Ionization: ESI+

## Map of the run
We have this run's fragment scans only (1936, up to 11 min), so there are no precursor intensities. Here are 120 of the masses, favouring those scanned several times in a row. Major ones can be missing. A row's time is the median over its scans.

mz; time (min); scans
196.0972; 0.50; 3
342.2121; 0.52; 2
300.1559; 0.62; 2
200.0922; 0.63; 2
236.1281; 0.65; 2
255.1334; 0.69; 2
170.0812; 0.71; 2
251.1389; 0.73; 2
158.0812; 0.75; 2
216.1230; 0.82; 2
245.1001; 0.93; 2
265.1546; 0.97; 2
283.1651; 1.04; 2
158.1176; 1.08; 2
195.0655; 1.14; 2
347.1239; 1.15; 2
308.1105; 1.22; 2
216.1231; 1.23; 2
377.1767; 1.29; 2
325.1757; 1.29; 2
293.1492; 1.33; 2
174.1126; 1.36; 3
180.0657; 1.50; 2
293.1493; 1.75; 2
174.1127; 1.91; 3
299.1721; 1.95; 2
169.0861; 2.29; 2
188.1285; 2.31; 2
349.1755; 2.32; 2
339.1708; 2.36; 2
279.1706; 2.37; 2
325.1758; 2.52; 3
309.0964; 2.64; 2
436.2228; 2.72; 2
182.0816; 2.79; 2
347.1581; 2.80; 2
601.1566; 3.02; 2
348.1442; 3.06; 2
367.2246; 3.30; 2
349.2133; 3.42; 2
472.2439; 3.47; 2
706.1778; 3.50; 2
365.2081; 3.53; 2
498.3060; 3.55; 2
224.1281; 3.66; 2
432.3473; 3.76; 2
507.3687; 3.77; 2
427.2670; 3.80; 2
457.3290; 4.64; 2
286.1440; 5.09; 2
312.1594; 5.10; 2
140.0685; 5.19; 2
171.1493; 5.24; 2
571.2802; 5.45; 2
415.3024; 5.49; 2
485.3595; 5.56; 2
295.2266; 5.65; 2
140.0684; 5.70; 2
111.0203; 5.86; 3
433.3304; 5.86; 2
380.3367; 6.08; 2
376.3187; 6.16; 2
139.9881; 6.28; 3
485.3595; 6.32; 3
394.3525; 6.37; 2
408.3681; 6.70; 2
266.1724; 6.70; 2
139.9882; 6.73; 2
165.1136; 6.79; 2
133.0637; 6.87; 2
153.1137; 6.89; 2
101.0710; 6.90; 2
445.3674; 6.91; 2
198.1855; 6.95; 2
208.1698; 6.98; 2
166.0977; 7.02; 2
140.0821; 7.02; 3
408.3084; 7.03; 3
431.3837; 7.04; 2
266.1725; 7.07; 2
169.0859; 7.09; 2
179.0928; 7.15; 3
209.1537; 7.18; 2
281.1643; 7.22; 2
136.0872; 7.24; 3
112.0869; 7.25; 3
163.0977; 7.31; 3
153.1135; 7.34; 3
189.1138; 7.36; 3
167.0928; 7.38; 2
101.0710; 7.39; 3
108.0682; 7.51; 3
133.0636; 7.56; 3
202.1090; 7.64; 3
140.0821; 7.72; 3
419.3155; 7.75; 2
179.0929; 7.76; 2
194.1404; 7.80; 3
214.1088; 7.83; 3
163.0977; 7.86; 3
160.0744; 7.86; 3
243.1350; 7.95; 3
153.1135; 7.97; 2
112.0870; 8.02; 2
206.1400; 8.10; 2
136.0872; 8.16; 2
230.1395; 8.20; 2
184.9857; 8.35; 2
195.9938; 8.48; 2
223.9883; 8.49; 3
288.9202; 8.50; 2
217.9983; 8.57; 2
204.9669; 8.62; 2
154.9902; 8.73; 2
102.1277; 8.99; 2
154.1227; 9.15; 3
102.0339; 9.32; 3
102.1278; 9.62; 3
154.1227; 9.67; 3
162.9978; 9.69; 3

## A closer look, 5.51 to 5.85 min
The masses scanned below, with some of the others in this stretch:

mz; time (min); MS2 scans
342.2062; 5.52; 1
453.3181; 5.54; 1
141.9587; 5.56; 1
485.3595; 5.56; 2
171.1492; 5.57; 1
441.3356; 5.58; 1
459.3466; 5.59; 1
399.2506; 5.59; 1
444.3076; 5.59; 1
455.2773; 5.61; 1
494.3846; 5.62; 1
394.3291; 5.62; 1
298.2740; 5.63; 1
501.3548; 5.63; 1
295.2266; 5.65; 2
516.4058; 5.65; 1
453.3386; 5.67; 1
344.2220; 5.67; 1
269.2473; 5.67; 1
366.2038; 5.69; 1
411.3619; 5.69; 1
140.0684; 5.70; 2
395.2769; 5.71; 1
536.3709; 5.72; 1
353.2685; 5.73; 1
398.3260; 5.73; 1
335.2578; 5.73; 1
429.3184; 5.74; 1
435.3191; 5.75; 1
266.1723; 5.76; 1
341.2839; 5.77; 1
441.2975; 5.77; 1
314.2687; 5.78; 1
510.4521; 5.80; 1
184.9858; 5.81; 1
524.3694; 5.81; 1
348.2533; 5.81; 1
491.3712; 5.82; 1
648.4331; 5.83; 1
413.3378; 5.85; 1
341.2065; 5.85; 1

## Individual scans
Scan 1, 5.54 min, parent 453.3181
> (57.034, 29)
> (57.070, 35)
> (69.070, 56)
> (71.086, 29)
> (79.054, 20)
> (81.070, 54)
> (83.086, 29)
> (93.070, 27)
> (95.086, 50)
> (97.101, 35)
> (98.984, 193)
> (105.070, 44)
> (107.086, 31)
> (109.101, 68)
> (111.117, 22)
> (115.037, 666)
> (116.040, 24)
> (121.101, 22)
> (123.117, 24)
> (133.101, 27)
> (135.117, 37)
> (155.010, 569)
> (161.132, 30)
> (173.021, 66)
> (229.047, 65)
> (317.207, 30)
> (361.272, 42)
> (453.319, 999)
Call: Likely formula C24H46O6 ([M+Na]+, ion C24H46NaO6+). Estimated probability 0.73.
Peak formulas, by exact mass:
- m/z 57.034 C3H5O+
- m/z 57.070 C4H9+
- m/z 69.070 C5H9+
- m/z 71.086 C5H11+
- m/z 81.070 C6H9+
- m/z 83.086 C6H11+
- m/z 95.086 C7H11+
- m/z 97.101 C7H13+
- m/z 105.070 C8H9+
- m/z 107.086 C8H11+
- m/z 109.101 C8H13+
- m/z 115.037 C3H8NaO3+
- m/z 133.101 C10H13+
- m/z 135.117 C10H15+
- m/z 161.132 C12H17+
- m/z 361.272 C21H38NaO3+ loss of C3H8O3
- m/z 453.319 C24H46NaO6+ (precursor)

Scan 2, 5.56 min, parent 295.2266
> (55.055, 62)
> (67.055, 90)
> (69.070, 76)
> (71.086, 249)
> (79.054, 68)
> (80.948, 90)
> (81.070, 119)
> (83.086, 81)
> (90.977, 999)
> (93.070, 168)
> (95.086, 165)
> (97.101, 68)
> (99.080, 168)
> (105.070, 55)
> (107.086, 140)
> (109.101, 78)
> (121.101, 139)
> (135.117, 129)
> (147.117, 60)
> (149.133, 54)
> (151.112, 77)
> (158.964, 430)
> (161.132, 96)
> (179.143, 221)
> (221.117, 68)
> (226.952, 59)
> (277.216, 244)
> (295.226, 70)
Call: Likely formula C18H30O3 ([M+H]+, ion C18H31O3+). Estimated probability 0.83.
Peak formulas, by exact mass:
- m/z 55.055 C4H7+
- m/z 67.055 C5H7+
- m/z 69.070 C5H9+
- m/z 71.086 C5H11+
- m/z 79.054 C6H7+
- m/z 81.070 C6H9+
- m/z 83.086 C6H11+
- m/z 93.070 C7H9+
- m/z 95.086 C7H11+
- m/z 97.101 C7H13+
- m/z 99.080 C6H11O+
- m/z 105.070 C8H9+
- m/z 107.086 C8H11+
- m/z 109.101 C8H13+
- m/z 121.101 C9H13+
- m/z 135.117 C10H15+
- m/z 147.117 C11H15+
- m/z 149.133 C11H17+
- m/z 151.112 C10H15O+
- m/z 161.132 C12H17+
- m/z 179.143 C12H19O+
- m/z 277.216 C18H29O2+ loss of H2O
- m/z 295.226 C18H31O3+ (precursor)

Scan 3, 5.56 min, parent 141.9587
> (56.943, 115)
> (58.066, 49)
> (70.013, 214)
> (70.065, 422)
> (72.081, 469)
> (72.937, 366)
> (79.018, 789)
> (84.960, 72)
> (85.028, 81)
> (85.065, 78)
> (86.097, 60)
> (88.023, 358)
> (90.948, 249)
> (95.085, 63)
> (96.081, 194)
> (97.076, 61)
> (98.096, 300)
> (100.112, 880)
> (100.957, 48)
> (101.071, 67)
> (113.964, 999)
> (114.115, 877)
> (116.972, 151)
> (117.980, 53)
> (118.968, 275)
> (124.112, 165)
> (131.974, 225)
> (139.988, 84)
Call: Losses from the precursor: CO to 113.964. Formula: undetermined. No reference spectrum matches.

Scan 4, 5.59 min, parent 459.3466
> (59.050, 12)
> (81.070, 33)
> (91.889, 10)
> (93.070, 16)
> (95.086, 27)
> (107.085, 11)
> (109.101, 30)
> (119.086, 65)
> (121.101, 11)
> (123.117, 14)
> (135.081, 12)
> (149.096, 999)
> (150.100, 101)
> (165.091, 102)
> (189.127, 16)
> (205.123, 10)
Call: Composition C29H47O4+; not identified further. Estimated probability 0.91. Class: Prenol lipids. This scan alone may not settle the call.
Peak formulas, by exact mass:
- m/z 119.086 C9H11+
- m/z 149.096 C10H13O+
- m/z 165.091 C10H13O2+

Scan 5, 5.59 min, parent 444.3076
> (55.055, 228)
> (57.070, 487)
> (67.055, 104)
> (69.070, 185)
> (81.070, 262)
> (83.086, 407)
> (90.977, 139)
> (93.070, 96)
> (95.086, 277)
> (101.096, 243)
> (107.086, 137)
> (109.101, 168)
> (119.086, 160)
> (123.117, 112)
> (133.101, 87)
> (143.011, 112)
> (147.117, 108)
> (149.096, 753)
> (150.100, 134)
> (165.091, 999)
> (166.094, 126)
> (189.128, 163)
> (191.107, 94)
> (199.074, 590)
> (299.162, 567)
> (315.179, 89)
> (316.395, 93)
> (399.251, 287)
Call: Likely formula C20H43O7P ([M+NH4]+, ion C20H47NO7P+). This scan alone may not settle the call. Estimated probability 0.79.
Peak formulas, by exact mass:
- m/z 55.055 C4H7+
- m/z 57.070 C4H9+
- m/z 67.055 C5H7+
- m/z 69.070 C5H9+
- m/z 81.070 C6H9+
- m/z 83.086 C6H11+
- m/z 93.070 C7H9+
- m/z 95.086 C7H11+
- m/z 101.096 C6H13O+
- m/z 107.086 C8H11+
- m/z 109.101 C8H13+
- m/z 119.086 C9H11+
- m/z 123.117 C9H15+
- m/z 133.101 C10H13+
- m/z 143.011 C2H8O5P+
- m/z 147.117 C11H15+
- m/z 149.096 C10H13O+
- m/z 165.091 C10H13O2+
- m/z 189.128 C13H17O+
- m/z 191.107 C12H15O2+
- m/z 199.074 C6H16O5P+
- m/z 299.162 C12H28O6P+
- m/z 399.251 C18H40O7P+ loss of C2H7N

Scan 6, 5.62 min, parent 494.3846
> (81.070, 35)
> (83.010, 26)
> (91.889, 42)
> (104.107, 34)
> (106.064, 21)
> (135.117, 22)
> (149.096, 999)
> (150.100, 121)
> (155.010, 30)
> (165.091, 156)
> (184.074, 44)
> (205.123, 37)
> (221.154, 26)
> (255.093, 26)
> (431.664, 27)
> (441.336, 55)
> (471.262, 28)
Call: Likely formula C29H48O5 ([M+NH4]+, ion C29H52NO5+). Estimated probability 0.86.
Peak formulas, by exact mass:
- m/z 149.096 C10H13O+
- m/z 165.091 C10H13O2+
- m/z 441.336 C29H45O3+ loss of 2 H2O + NH3

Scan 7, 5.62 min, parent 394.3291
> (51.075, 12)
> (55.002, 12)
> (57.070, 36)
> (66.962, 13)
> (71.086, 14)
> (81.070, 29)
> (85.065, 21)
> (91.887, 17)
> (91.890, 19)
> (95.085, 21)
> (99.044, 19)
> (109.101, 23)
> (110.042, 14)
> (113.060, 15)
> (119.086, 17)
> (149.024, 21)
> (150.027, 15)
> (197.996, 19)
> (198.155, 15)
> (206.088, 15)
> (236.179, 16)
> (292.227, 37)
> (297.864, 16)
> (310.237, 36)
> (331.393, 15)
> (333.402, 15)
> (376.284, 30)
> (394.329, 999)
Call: Best ion formula, uncertain: C22H45NNaO3+. This ion alone may not settle the call.

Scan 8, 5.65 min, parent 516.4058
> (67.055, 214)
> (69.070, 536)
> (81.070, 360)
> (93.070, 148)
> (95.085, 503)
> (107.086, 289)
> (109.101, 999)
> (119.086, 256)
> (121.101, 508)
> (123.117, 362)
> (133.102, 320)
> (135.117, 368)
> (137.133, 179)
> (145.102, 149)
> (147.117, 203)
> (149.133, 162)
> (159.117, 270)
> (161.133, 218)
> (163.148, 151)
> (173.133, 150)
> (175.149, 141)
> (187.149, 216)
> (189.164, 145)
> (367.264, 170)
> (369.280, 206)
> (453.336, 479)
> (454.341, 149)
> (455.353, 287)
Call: Likely formula C32H50O4 ([M+NH4]+, ion C32H54NO4+). Estimated probability 0.84.
Peak formulas, by exact mass:
- m/z 67.055 C5H7+
- m/z 69.070 C5H9+
- m/z 81.070 C6H9+
- m/z 93.070 C7H9+
- m/z 95.085 C7H11+
- m/z 107.086 C8H11+
- m/z 109.101 C8H13+
- m/z 119.086 C9H11+
- m/z 121.101 C9H13+
- m/z 123.117 C9H15+
- m/z 133.102 C10H13+
- m/z 135.117 C10H15+
- m/z 137.133 C10H17+
- m/z 145.102 C11H13+
- m/z 147.117 C11H15+
- m/z 149.133 C11H17+
- m/z 159.117 C12H15+
- m/z 161.133 C12H17+
- m/z 163.148 C12H19+
- m/z 173.133 C13H17+
- m/z 175.149 C13H19+
- m/z 187.149 C14H19+
- m/z 189.164 C14H21+
- m/z 369.280 C25H37O2+
- m/z 453.336 C30H45O3+
- m/z 455.353 C30H47O3+ loss of C2H7NO

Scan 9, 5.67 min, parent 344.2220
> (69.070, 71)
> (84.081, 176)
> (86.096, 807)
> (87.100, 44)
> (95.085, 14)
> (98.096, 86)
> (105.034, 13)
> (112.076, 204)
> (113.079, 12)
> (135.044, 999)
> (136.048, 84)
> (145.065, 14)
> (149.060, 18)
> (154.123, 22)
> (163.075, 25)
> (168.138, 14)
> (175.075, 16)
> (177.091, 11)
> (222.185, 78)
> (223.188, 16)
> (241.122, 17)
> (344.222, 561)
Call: [M+H]+ of Piperolein B (C21H29NO3); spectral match. O=C(CCCCCCC=Cc1ccc2c(c1)OCO2)N1CCCCC1.
Peak formulas, by exact mass:
- m/z 69.070 C5H9+
- m/z 84.081 C5H10N+ tetrahydropyridinium (piperidine type)
- m/z 86.096 C5H12N+ (piece *N1CCCCC1)
- m/z 95.085 C7H11+
- m/z 98.096 C6H12N+
- m/z 112.076 C6H10NO+ (piece *C(=O)N1CCCCC1)
- m/z 135.044 C8H7O2+
- m/z 145.065 C10H9O+
- m/z 149.060 C9H9O2+ (piece *C=Cc1ccc2c(c1)OCO2)
- m/z 154.123 C9H16NO+ (piece *CCCC(=O)N1CCCCC1)
- m/z 163.075 C10H11O2+ (piece *CC=Cc1ccc2c(c1)OCO2)
- m/z 168.138 C10H18NO+ (piece *CCCCC(=O)N1CCCCC1)
- m/z 175.075 C11H11O2+ (piece *CCC=Cc1ccc2c(c1)OCO2)
- m/z 177.091 C11H13O2+ (piece *CCC=Cc1ccc2c(c1)OCO2)
- m/z 222.185 C14H24NO+ (piece *C=CCCCCCCC(=O)N1CCCCC1)
- m/z 241.122 C16H17O2+
- m/z 344.222 C21H30NO3+ (precursor)

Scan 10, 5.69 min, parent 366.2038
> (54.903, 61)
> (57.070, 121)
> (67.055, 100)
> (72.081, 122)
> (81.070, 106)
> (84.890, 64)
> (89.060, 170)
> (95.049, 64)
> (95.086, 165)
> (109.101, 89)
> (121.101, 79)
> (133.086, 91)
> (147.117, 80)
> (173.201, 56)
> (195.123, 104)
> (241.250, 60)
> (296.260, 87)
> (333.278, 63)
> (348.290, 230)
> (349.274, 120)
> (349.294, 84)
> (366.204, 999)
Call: Comes out with scan 9, and the two masses fit one molecule, C21H29NO3, as [M+H]+ there and [M+Na]+ here. That would make the ion C21H29NNaO3+.
Peak formulas, by exact mass:
- m/z 57.070 C4H9+
- m/z 67.055 C5H7+
- m/z 72.081 C4H10N+
- m/z 81.070 C6H9+
- m/z 95.049 C6H7O+
- m/z 95.086 C7H11+
- m/z 109.101 C8H13+
- m/z 121.101 C9H13+
- m/z 147.117 C11H15+
- m/z 366.204 C21H29NNaO3+ (precursor)

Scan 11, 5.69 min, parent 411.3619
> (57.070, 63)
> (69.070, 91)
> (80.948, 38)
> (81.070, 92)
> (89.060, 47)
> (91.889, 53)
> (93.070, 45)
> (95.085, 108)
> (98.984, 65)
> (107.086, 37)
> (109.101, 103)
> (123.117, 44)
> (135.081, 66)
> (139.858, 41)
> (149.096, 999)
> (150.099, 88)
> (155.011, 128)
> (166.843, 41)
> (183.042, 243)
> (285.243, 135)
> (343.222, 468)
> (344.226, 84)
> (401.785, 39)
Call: Likely formula C29H46O ([M+H]+, ion C29H47O+). Estimated probability 0.75. Class: Prenol lipids.
Peak formulas, by exact mass:
- m/z 57.070 C4H9+
- m/z 69.070 C5H9+
- m/z 81.070 C6H9+
- m/z 93.070 C7H9+
- m/z 95.085 C7H11+
- m/z 109.101 C8H13+
- m/z 123.117 C9H15+
- m/z 135.081 C9H11O+
- m/z 149.096 C10H13O+
Ranked candidates for C29H46O [M+H]+:
- CC(C)=CCCC(C)CCCC(C)=CCCC1(C)CCc2cc(C)c(C)c(C)c2O1: 0.27
- CC(C)=CCCC(C)=CCCC(C)CCCC1(C)CCc2c(C)cc(C)c(C)c2O1 (in silico): 0.13
- not listed: 0.60

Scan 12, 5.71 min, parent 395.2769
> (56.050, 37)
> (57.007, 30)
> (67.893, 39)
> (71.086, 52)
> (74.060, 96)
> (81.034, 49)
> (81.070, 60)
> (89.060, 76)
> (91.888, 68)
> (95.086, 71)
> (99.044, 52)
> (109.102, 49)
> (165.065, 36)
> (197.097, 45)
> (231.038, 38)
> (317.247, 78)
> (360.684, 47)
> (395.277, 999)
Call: Composition C21H40NaO5+; not identified further. Estimated probability 0.92. Class: Glycerolipids. This ion alone may not settle the call.
Peak formulas, by exact mass:
- m/z 71.086 C5H11+
- m/z 81.034 C5H5O+
- m/z 81.070 C6H9+
- m/z 95.086 C7H11+
- m/z 99.044 C5H7O2+
- m/z 109.102 C8H13+
- m/z 317.247 C21H33O2+
- m/z 395.277 C21H40NaO5+ (precursor)

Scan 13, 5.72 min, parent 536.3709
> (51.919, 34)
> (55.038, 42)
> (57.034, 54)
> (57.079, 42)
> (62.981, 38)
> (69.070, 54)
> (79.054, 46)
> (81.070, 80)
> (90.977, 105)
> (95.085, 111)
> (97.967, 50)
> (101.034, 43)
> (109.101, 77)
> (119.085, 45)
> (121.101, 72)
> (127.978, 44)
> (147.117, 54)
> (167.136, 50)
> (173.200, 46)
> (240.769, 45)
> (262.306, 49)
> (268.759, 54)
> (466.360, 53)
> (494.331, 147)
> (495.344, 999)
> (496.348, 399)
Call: Best ion formula, uncertain: C27H55NO7P+. Estimated probability 0.81.
Peak formulas, by exact mass:
- m/z 57.034 C3H5O+
- m/z 69.070 C5H9+
- m/z 79.054 C6H7+
- m/z 81.070 C6H9+
- m/z 95.085 C7H11+
- m/z 109.101 C8H13+
- m/z 119.085 C9H11+
- m/z 121.101 C9H13+
- m/z 147.117 C11H15+
- m/z 495.344 C25H52O7P+ loss of C2H3N

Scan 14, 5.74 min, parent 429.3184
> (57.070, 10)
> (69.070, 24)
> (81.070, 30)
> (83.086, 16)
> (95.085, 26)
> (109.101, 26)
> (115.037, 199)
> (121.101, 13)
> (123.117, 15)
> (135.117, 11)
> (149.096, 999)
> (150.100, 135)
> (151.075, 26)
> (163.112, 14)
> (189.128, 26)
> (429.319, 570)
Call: Likely formula C22H46O6 ([M+Na]+, ion C22H46NaO6+). Estimated probability 0.72.
Peak formulas, by exact mass:
- m/z 115.037 C3H8NaO3+
- m/z 149.096 C10H13O+
- m/z 429.319 C22H46NaO6+ (precursor)

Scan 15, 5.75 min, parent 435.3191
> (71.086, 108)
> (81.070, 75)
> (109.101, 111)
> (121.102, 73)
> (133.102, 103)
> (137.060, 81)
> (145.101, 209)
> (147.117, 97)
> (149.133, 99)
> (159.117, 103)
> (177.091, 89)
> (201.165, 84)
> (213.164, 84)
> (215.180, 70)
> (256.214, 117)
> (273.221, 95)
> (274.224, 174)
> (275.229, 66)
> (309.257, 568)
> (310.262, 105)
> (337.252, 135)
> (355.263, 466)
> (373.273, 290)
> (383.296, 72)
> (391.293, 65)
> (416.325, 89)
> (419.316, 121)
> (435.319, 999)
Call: Fragments with one fitting formula: 159.117 C12H15+, 149.133 C11H17+, 147.117 C11H15+, 145.101 C11H13+, 137.060 C8H9O2+, 133.102 C10H13+, 121.102 C9H13+, 109.101 C8H13+, 81.070 C6H9+, 71.086 C5H11+. Formula: undetermined. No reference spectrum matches.

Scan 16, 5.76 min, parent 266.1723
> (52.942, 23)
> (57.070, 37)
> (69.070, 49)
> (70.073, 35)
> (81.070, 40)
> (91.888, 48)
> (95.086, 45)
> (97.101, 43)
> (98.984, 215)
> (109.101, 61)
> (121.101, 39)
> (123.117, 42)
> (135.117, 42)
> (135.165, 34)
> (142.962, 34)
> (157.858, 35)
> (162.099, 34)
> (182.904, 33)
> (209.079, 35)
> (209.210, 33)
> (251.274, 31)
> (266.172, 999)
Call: Likely formula C13H25NO3 ([M+Na]+, ion C13H25NNaO3+). This ion alone may not settle the call. Estimated probability 0.88.
Peak formulas, by exact mass:
- m/z 57.070 C4H9+
- m/z 69.070 C5H9+
- m/z 81.070 C6H9+
- m/z 95.086 C7H11+
- m/z 97.101 C7H13+
- m/z 109.101 C8H13+
- m/z 121.101 C9H13+
- m/z 123.117 C9H15+
- m/z 135.117 C10H15+
- m/z 266.172 C13H25NNaO3+ (precursor)

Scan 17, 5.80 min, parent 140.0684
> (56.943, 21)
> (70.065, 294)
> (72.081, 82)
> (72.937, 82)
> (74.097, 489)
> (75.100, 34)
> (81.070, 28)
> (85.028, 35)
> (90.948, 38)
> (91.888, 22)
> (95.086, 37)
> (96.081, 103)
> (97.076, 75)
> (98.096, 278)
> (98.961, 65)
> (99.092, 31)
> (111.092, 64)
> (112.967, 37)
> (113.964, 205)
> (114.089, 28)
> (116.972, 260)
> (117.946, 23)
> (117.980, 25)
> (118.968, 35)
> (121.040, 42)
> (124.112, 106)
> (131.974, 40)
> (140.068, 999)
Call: Fragments with one fitting formula: 72.081 C4H10N+, 70.065 C4H8N+. Often a marker: 70.065 (proline immonium); isomers are possible. Formula: undetermined. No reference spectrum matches.

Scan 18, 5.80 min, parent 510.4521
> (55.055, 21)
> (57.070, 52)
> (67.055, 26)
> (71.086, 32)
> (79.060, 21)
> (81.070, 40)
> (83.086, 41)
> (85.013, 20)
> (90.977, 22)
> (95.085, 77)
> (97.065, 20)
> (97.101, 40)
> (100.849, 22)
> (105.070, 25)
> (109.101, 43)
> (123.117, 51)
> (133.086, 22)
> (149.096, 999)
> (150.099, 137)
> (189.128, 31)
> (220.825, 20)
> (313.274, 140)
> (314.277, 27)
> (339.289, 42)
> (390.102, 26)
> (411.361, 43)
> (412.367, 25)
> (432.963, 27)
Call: Ranked ion formulas (unconfirmed): C31H60NO4+ 0.79. If C31H60NO4+: peaks explained: 411.361 C29H47O+, 339.289 C21H39O3+, 313.274 C19H37O3+, 149.096 C10H13O+, 123.117 C9H15+, 109.101 C8H13+, 97.101 C7H13+, 95.085 C7H11+, 83.086 C6H11+, 81.070 C6H9+, 57.070 C4H9+. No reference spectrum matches.

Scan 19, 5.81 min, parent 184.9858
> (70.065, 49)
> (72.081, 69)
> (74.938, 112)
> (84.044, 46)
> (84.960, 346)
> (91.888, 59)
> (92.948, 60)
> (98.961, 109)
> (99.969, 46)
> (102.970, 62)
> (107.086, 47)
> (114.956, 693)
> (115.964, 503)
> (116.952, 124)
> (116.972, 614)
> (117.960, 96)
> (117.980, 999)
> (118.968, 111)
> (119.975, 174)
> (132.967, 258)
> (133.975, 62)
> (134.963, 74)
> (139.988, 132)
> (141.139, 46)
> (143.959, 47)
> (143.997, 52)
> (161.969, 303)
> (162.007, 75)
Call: Likely inorganic or metal-containing ion. This scan alone may not settle the call. Estimated probability 0.78.

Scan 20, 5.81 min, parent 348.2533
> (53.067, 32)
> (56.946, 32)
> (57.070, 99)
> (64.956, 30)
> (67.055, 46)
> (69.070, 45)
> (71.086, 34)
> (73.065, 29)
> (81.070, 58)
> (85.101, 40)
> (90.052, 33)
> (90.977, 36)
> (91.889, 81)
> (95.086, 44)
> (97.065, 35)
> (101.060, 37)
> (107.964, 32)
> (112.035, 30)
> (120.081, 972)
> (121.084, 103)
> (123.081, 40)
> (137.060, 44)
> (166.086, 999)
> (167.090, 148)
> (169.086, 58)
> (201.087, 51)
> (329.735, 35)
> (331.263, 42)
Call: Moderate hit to N-Dodecanoylphenylalanine, CCCCCCCCCCCC(=O)NC(Cc1ccccc1)C(=O)O; C21H33NO3 as [M+H]+. The formula is firmer than the structure. Chain, branch and double-bond positions are not determined.
Peak formulas, by exact mass:
- m/z 57.070 C4H9+
- m/z 67.055 C5H7+
- m/z 71.086 C5H11+
- m/z 81.070 C6H9+
- m/z 85.101 C6H13+
- m/z 95.086 C7H11+
- m/z 120.081 C8H10N+
- m/z 166.086 C9H12NO2+

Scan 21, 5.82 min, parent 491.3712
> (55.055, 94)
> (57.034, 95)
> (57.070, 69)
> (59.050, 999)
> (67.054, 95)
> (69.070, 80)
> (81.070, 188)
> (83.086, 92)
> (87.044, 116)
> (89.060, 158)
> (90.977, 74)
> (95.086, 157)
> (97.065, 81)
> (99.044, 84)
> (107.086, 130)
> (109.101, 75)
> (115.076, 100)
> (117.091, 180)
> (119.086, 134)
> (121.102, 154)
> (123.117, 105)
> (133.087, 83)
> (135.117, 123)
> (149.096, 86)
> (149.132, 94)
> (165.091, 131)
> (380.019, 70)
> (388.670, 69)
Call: Fragments with one fitting formula: 149.132 C11H17+, 149.096 C10H13O+, 135.117 C10H15+, 133.087 C6H13O3+, 123.117 C9H15+, 121.102 C9H13+, 119.086 C9H11+, 117.091 C6H13O2+, 115.076 C6H11O2+, 109.101 C8H13+, 107.086 C8H11+, 99.044 C5H7O2+, 97.065 C6H9O+, 95.086 C7H11+, 89.060 C4H9O2+, 87.044 C4H7O2+, 83.086 C6H11+, 81.070 C6H9+, 69.070 C5H9+, 67.054 C5H7+, 59.050 C3H7O+, 57.070 C4H9+, 57.034 C3H5O+, 55.055 C4H7+. Often a marker: 89.060 (polyethylene glycol unit); isomers are possible. Ranked ion formulas (unconfirmed): C30H51O5+ 0.47. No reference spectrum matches.

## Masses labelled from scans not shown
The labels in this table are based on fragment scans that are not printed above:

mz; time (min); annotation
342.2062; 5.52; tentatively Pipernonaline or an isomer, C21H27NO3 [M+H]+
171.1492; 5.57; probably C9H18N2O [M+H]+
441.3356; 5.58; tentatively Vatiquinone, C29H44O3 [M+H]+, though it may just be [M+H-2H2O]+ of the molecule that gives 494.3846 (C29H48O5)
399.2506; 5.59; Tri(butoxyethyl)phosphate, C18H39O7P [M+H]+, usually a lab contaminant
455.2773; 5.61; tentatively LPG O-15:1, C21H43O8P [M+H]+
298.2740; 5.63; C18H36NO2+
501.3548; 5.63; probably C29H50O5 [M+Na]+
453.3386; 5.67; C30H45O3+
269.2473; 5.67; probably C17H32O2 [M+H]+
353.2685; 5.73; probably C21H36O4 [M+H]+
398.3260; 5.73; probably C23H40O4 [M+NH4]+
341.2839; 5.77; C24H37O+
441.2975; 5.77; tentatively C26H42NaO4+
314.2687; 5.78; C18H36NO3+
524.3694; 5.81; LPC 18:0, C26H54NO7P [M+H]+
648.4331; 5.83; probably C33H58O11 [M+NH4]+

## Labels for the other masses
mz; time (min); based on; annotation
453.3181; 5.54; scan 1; probably C24H46O6 [M+Na]+
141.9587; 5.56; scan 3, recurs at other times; unassigned (perhaps background, or a peak's tail)
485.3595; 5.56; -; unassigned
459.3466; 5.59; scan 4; probably C29H47O4+
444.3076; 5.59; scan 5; probably C20H43O7P [M+NH4]+
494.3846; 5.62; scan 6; probably C29H48O5 [M+NH4]+
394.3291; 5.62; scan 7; tentatively C22H45NNaO3+
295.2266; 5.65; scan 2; probably C18H30O3 [M+H]+
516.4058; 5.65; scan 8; probably C32H50O4 [M+NH4]+
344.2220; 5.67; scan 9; putatively Piperolein B, C21H29NO3 [M+H]+
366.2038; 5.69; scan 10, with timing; probably [M+Na]+ of the molecule that gives 344.2220 (putatively Piperolein B)
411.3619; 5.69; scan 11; probably C29H46O [M+H]+
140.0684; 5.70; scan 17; unassigned
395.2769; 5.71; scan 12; probably C21H40NaO5+
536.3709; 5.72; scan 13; tentatively C27H55NO7P+
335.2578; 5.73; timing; probably [M+H-H2O]+ of the molecule that gives 353.2685 (C21H36O4)
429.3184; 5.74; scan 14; probably C22H46O6 [M+Na]+
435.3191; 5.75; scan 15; unassigned
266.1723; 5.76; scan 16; probably C13H25NO3 [M+Na]+
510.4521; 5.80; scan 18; unassigned
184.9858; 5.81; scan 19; probably an inorganic or metal-containing ion
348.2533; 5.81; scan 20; tentatively N-Dodecanoylphenylalanine or an isomer, C21H33NO3 [M+H]+
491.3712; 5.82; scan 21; unassigned
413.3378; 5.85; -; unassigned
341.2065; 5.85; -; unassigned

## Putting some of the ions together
- At 5.67 min, 2 masses probably come from one molecule, putatively Piperolein B (C21H29NO3): 344.2220 [M+H]+ and 366.2038 [M+Na]+.
- At 5.73 min, 2 masses probably come from one molecule, C21H36O4: 353.2685 [M+H]+ and 335.2578 [M+H-H2O]+.